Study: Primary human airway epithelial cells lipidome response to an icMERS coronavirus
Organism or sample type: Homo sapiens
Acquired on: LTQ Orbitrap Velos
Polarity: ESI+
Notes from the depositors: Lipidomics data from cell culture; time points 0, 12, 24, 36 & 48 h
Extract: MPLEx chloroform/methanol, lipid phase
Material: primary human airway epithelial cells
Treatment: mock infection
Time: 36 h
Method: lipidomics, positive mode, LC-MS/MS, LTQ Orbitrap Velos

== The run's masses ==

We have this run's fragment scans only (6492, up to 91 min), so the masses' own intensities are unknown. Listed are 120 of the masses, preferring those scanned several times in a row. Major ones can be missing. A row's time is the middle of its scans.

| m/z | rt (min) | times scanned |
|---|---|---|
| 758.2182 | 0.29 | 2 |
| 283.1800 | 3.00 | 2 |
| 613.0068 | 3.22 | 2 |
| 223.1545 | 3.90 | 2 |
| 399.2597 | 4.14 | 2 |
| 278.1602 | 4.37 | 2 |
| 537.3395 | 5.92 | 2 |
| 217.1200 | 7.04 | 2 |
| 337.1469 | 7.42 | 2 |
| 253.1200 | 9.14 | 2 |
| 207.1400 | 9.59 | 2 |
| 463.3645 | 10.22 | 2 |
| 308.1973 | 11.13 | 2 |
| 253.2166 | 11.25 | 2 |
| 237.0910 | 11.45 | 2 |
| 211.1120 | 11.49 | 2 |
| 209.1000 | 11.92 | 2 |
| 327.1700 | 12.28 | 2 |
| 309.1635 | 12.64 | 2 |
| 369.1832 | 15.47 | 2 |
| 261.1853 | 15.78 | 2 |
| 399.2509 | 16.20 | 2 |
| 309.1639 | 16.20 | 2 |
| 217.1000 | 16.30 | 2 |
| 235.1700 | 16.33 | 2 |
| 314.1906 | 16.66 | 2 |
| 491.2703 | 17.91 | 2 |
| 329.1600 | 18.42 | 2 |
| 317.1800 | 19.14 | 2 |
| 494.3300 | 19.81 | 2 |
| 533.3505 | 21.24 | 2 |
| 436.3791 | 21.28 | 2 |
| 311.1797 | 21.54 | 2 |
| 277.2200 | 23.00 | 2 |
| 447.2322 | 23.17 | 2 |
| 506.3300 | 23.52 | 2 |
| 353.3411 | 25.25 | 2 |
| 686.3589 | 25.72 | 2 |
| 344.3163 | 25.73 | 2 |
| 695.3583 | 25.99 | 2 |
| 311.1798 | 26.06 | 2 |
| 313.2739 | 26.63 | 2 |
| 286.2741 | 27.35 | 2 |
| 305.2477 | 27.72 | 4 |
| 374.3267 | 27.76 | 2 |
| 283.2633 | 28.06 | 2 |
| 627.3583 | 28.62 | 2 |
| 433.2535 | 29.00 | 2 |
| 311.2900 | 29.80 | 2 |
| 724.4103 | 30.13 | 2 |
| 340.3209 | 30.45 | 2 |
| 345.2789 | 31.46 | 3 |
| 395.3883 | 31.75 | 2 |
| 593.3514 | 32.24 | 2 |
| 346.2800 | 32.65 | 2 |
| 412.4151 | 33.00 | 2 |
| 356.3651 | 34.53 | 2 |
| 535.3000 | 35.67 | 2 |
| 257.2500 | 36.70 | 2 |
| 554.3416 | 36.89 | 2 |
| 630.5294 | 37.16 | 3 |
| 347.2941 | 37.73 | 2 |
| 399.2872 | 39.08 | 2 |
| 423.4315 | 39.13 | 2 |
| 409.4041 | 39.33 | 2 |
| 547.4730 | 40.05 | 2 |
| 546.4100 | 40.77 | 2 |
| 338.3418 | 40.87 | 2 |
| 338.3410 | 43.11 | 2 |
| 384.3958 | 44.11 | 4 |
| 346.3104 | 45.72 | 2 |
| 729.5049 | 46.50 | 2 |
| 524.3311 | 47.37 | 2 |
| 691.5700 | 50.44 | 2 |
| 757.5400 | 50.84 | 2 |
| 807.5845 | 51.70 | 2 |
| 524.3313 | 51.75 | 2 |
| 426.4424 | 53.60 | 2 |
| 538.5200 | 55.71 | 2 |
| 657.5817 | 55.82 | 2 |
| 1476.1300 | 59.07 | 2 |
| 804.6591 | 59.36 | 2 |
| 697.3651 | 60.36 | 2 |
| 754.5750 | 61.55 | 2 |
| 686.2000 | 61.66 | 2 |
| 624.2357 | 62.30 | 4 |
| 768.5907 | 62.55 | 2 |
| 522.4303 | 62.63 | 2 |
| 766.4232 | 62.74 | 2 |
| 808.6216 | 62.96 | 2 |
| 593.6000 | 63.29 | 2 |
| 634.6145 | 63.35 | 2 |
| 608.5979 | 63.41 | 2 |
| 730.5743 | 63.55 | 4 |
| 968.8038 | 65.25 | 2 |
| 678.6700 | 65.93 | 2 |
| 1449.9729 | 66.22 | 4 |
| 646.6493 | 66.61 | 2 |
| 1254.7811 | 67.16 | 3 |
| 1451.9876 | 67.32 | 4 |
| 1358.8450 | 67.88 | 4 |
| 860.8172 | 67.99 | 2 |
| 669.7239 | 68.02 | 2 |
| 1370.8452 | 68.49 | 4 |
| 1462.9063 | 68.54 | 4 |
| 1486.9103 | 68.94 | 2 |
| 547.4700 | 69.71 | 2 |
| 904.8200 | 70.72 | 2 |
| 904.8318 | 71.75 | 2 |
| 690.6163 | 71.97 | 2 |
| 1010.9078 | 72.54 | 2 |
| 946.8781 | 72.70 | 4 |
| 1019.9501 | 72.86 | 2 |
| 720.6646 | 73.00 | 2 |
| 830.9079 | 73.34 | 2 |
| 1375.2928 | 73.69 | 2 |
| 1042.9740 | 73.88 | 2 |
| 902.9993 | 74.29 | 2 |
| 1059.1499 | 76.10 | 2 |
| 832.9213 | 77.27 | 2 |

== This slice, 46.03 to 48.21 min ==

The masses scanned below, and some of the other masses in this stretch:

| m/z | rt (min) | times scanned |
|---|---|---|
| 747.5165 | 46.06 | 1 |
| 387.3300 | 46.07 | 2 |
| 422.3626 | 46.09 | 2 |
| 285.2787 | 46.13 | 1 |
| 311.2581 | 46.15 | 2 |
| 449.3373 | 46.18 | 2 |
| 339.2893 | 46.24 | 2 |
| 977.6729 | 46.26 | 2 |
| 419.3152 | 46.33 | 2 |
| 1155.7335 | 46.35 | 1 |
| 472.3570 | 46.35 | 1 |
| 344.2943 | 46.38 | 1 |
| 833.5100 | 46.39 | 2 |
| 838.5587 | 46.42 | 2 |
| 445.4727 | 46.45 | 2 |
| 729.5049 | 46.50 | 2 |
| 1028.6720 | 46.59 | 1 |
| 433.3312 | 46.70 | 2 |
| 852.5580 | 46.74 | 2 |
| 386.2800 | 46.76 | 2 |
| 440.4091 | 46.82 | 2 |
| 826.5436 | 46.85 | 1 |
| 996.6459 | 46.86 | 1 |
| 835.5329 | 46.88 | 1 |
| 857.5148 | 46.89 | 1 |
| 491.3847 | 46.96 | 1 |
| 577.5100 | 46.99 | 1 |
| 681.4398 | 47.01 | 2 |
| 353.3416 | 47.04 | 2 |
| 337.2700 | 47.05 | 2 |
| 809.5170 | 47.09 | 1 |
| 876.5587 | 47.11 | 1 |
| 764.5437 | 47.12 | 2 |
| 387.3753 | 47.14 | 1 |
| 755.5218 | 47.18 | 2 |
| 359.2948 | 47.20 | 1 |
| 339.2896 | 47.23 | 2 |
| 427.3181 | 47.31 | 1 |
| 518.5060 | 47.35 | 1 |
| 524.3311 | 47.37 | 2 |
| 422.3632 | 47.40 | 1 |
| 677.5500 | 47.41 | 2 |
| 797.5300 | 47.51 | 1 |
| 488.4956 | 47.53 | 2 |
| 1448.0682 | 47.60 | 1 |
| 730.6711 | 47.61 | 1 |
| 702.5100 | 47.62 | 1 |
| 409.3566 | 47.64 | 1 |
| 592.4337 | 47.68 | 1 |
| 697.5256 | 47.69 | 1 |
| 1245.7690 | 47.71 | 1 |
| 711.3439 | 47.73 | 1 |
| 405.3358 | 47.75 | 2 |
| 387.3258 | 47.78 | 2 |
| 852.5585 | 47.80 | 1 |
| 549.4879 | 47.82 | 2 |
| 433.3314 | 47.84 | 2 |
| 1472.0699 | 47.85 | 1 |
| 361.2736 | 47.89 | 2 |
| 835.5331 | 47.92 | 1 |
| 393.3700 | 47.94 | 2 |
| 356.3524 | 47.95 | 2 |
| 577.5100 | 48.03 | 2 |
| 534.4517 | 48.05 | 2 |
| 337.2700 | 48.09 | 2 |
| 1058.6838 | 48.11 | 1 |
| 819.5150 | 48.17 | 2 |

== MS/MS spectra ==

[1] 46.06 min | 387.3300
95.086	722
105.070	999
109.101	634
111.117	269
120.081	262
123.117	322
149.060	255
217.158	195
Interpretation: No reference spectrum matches. Ranked ion formulas (unconfirmed): C23H47O2S+, score 0.34. Low-mass fragments fit 123.117 C9H15+, 120.081 C8H10N+, 111.117 C8H15+, 109.101 C8H13+, 105.070 C8H9+, 95.086 C7H11+.

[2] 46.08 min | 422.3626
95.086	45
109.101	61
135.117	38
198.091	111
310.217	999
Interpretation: Ion formula probably C26H48NO3+. A better scan would help confirm this. Much of the strong signal is not assigned to this ion.

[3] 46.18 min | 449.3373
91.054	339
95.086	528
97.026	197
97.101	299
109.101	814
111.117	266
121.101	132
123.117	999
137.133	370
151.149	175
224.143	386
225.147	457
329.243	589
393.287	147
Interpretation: Ion formula probably C26H45N2O4+. A better scan would help confirm this.
Assigned peaks: m/z 393.287 C23H39NO4+• | m/z 329.243 C17H33N2O4+ (loss of C9H12) | m/z 224.143 C16H18N+ | m/z 151.149 C11H19+ | m/z 137.133 C10H17+ | m/z 123.117 C9H15+ | m/z 121.101 C9H13+ | m/z 111.117 C8H15+ | m/z 109.101 C8H13+ | m/z 97.101 C7H13+ | m/z 95.086 C7H11+ | m/z 91.054 C7H7+

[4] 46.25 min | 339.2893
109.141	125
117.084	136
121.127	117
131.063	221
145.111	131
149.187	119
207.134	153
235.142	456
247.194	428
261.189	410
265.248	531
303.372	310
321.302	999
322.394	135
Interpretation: Ion formula C21H39O3+; adduct and structure open. A better scan would help confirm this. Much of the strong signal is not assigned to this ion.

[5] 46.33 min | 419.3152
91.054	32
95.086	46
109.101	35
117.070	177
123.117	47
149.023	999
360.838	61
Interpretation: Likely formula C26H42O4 ([M+H]+, ion C26H43O4+).
Assigned peaks: m/z 149.023 C8H5O3+ | m/z 123.117 C9H15+ | m/z 117.070 C9H9+ | m/z 95.086 C7H11+

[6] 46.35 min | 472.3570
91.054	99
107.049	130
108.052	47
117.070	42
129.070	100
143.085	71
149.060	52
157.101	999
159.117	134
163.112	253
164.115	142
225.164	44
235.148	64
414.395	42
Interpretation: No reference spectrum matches. Ranked ion formulas (unconfirmed): C33H46NO+, score 0.54; C25H50N3O3S+, score 0.12. If C33H46NO+: peaks explained: 235.148 C18H19+, 225.164 C17H21+, 163.112 C11H15O+, 159.117 C12H15+, 157.101 C12H13+, 143.085 C11H11+, 129.070 C10H9+, 117.070 C9H9+, 107.049 C7H7O+, 91.054 C7H7+.

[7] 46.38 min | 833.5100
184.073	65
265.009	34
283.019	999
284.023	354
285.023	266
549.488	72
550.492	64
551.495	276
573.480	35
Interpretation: Ion formula probably C41H79NaO13P+.
Assigned peaks: m/z 283.019 C6H13NaO9P+

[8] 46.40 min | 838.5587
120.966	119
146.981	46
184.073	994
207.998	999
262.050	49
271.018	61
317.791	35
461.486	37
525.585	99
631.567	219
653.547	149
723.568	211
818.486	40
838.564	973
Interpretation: A weak lead: PS 40:5, C46H80NO10P, [M+H]+. A better scan would help confirm this.
Assigned peaks: m/z 838.564 precursor | m/z 723.568 C43H80O6P+ (loss of C3HNO4) | m/z 631.567 C41H75O4+ | m/z 184.073 C5H15NO4P+

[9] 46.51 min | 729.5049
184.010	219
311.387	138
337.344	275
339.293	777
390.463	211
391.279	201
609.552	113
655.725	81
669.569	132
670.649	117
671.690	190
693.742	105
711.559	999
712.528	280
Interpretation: Ion formula C40H74O9P+; adduct and structure open. A better scan would help confirm this. Much of the strong signal is not assigned to this ion.

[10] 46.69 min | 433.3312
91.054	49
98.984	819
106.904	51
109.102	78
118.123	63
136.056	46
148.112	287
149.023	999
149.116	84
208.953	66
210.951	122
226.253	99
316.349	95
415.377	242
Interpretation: Ion formula probably C27H45O4+. Much of the strong signal is not assigned to this ion.

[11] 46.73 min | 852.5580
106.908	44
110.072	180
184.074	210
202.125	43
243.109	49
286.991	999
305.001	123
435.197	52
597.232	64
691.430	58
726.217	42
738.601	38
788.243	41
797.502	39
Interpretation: Ion formula probably C43H83NO13P+. This ion alone may not settle the call.

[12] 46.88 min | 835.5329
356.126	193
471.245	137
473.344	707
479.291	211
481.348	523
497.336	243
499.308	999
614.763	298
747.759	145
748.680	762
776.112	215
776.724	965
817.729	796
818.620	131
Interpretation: Ion formula probably C43H80O13P+. This ion alone may not settle the call.

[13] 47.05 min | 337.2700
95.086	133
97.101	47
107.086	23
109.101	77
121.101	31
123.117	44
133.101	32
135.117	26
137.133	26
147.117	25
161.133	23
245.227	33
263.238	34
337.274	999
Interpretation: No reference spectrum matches. No confident formula. Low-mass fragments fit 137.133 C10H17+, 135.117 C10H15+, 133.101 C10H13+, 123.117 C9H15+, 121.101 C9H13+, 109.101 C8H13+, 107.086 C8H11+, 97.101 C7H13+, 95.086 C7H11+.

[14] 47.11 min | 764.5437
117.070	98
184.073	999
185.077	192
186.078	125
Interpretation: Ion formula probably C40H79NO10P+. A better scan would help confirm this.
Assigned peaks: m/z 184.073 C5H15NO4P+ | m/z 117.070 C9H9+

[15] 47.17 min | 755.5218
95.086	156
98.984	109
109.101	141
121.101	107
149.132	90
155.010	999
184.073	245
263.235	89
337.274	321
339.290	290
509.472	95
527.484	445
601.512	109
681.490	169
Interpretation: Ion formula probably C42H76O9P+.
Assigned peaks: m/z 681.490 C39H70O7P+ (loss of C3H6O2) | m/z 527.484 C36H63O2+ | m/z 509.472 C36H61O+ | m/z 339.290 C21H39O3+ | m/z 337.274 C21H37O3+ | m/z 155.010 C3H8O5P+ | m/z 149.132 C11H17+ | m/z 121.101 C9H13+ | m/z 109.101 C8H13+ | m/z 98.984 H4O4P+ | m/z 95.086 C7H11+

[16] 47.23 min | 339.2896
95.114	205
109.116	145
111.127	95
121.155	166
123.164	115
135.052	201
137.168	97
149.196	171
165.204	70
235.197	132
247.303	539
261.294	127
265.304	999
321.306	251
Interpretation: Ion formula C21H39O3+; adduct and structure open. A better scan would help confirm this. Much of the strong signal is not assigned to this ion.

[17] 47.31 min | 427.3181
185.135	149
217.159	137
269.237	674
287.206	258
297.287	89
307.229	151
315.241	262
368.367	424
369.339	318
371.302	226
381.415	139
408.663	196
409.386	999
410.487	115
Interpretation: Ion formula probably C26H44NaO3+. This ion alone may not settle the call.

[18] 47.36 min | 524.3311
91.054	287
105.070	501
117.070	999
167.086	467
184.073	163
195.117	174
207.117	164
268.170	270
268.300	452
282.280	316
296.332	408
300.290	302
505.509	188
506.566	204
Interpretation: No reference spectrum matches. No confident formula. Low-mass fragments fit 117.070 C9H9+, 105.070 C8H9+, 91.054 C7H7+.

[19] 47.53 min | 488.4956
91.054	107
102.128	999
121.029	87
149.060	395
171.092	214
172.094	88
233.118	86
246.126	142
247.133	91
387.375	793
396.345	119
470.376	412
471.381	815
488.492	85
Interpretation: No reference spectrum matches. No confident formula. Low-mass fragments fit 171.092 C11H11N2+, 102.128 C6H16N+, 91.054 C7H7+.

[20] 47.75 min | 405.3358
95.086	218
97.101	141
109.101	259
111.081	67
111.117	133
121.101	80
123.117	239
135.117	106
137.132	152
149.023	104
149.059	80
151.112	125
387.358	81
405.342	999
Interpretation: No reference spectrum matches. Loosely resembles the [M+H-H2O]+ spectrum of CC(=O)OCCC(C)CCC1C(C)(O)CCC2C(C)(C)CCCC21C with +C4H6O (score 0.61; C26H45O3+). Ranked ion formulas (unconfirmed): C26H45O3+, score 0.68. If C26H45O3+: fragment formulas: 151.112 C10H15O+, 149.059 C9H9O2+, 137.132 C10H17+, 135.117 C10H15+, 123.117 C9H15+, 121.101 C9H13+, 111.117 C8H15+, 111.081 C7H11O+, 109.101 C8H13+, 97.101 C7H13+, 95.086 C7H11+.

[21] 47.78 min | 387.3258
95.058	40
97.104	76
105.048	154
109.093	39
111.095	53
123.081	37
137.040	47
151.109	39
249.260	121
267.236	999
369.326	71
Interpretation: Ion formula C26H43O2+; adduct and structure open. A better scan would help confirm this. Much of the strong signal is not assigned to this ion.

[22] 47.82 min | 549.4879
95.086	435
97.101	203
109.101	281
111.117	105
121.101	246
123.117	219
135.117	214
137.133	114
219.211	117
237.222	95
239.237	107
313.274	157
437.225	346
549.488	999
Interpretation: Likely formula C35H66O5 ([M+H-H2O]+, ion C35H65O4+). A better scan would help confirm this.
Assigned peaks: m/z 549.488 precursor | m/z 313.274 C19H37O3+ | m/z 239.237 C16H31O+ | m/z 237.222 C16H29O+ | m/z 219.211 C16H27+ | m/z 137.133 C10H17+ | m/z 135.117 C10H15+ | m/z 123.117 C9H15+ | m/z 121.101 C9H13+ | m/z 111.117 C8H15+ | m/z 109.101 C8H13+ | m/z 97.101 C7H13+ | m/z 95.086 C7H11+

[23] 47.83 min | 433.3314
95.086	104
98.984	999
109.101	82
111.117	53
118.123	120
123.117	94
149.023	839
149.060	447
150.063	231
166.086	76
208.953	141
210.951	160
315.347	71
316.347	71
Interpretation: Ion formula probably C27H45O4+.

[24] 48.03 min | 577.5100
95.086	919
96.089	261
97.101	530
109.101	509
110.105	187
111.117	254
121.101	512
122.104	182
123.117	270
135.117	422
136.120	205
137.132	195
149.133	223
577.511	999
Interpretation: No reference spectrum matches. Ranked ion formulas (unconfirmed): C37H70O2P+, score 0.81. Low-mass fragments fit 149.133 C11H17+, 137.132 C10H17+, 135.117 C10H15+, 123.117 C9H15+, 121.101 C9H13+, 111.117 C8H15+, 109.101 C8H13+, 97.101 C7H13+, 95.086 C7H11+.

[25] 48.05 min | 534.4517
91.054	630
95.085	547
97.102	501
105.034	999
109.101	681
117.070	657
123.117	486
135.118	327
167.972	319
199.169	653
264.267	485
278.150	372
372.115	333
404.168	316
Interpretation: Ion formula probably C33H60NO4+.
Assigned peaks: m/z 199.169 C12H23O2+ | m/z 135.118 C10H15+ | m/z 123.117 C9H15+ | m/z 117.070 C9H9+ | m/z 109.101 C8H13+ | m/z 105.034 C7H5O+ | m/z 97.102 C7H13+ | m/z 95.085 C7H11+ | m/z 91.054 C7H7+

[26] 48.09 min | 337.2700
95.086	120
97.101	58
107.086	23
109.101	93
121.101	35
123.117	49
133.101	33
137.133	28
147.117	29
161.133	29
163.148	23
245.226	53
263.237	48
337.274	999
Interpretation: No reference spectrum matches. No confident formula. Low-mass fragments fit 137.133 C10H17+, 133.101 C10H13+, 123.117 C9H15+, 121.101 C9H13+, 109.101 C8H13+, 107.086 C8H11+, 97.101 C7H13+, 95.086 C7H11+.

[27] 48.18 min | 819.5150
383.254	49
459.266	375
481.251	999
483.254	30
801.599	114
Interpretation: Ion formula probably C44H77NaO10P+. A better scan would help confirm this.

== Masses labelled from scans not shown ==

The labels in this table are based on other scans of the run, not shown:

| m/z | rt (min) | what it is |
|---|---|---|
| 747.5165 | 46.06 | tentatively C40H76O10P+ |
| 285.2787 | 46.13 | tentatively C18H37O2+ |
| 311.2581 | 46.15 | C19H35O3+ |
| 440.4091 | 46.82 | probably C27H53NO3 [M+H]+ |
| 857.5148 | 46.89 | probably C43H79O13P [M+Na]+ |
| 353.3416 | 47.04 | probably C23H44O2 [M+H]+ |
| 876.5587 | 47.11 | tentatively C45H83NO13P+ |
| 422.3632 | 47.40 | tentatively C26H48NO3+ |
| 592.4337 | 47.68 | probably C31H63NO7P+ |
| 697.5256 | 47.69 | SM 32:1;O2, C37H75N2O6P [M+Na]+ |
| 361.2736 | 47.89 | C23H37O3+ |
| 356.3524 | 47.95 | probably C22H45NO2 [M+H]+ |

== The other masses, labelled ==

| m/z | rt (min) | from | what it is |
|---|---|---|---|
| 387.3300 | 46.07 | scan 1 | no label |
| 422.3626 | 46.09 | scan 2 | tentatively C26H48NO3+ (the spectrum may be mixed) |
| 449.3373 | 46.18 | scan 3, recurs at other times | tentatively C26H45N2O4+ (perhaps background, or a peak's tail) |
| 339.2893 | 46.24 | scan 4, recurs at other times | probably C21H39O3+ (the spectrum may be mixed) (perhaps background, or a peak's tail) |
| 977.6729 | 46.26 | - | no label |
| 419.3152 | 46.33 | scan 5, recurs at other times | probably C26H42O4 [M+H]+ (perhaps background, or a peak's tail) |
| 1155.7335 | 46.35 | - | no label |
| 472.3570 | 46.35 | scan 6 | no label |
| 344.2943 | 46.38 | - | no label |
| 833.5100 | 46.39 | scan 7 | tentatively C41H79NaO13P+ |
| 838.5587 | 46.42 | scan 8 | tentatively PS 40:5, C46H80NO10P [M+H]+ |
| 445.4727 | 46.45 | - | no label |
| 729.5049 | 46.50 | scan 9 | probably C40H74O9P+ (the spectrum may be mixed) |
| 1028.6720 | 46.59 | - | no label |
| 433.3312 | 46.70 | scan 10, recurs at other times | tentatively C27H45O4+ (the spectrum may be mixed) (perhaps background, or a peak's tail) |
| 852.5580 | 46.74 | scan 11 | tentatively C43H83NO13P+ |
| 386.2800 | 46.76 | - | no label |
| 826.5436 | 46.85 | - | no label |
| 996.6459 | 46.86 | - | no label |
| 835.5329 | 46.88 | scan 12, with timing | probably [M+H]+ of the molecule that gives 857.5148 (C43H79O13P) |
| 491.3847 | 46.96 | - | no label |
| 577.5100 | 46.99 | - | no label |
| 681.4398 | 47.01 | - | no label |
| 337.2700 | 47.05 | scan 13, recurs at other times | no label (perhaps background, or a peak's tail) |
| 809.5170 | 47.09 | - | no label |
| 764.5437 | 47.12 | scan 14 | tentatively C40H79NO10P+ |
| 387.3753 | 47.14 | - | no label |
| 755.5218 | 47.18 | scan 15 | tentatively C42H76O9P+ |
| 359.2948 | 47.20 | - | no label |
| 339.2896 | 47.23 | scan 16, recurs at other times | probably C21H39O3+ (the spectrum may be mixed) (perhaps background, or a peak's tail) |
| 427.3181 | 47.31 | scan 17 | tentatively C26H44NaO3+ |
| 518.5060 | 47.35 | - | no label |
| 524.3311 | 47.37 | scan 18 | no label |
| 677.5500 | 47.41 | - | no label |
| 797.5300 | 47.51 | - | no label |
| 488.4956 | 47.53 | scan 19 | no label |
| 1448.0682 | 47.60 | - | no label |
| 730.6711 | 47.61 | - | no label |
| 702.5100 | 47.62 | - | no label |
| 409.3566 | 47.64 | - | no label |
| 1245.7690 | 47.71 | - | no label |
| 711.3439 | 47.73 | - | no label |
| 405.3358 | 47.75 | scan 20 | no label |
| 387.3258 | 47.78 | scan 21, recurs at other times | probably C26H43O2+ (the spectrum may be mixed) (perhaps background, or a peak's tail) |
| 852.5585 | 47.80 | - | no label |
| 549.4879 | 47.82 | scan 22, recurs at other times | probably C35H66O5 [M+H-H2O]+ (perhaps background, or a peak's tail) |
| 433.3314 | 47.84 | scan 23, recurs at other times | tentatively C27H45O4+ (perhaps background, or a peak's tail) |
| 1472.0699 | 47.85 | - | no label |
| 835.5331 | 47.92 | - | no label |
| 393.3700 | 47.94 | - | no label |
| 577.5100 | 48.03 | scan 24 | no label |
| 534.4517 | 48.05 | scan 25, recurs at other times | tentatively C33H60NO4+ (perhaps background, or a peak's tail) |
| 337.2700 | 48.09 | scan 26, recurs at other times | no label (perhaps background, or a peak's tail) |
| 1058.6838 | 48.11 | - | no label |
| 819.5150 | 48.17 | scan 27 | tentatively C44H77NaO10P+ |

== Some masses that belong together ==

- At 46.89 min, 2 masses probably come from one molecule, C43H79O13P: 857.5148 [M+Na]+ and 835.5329 [M+H]+.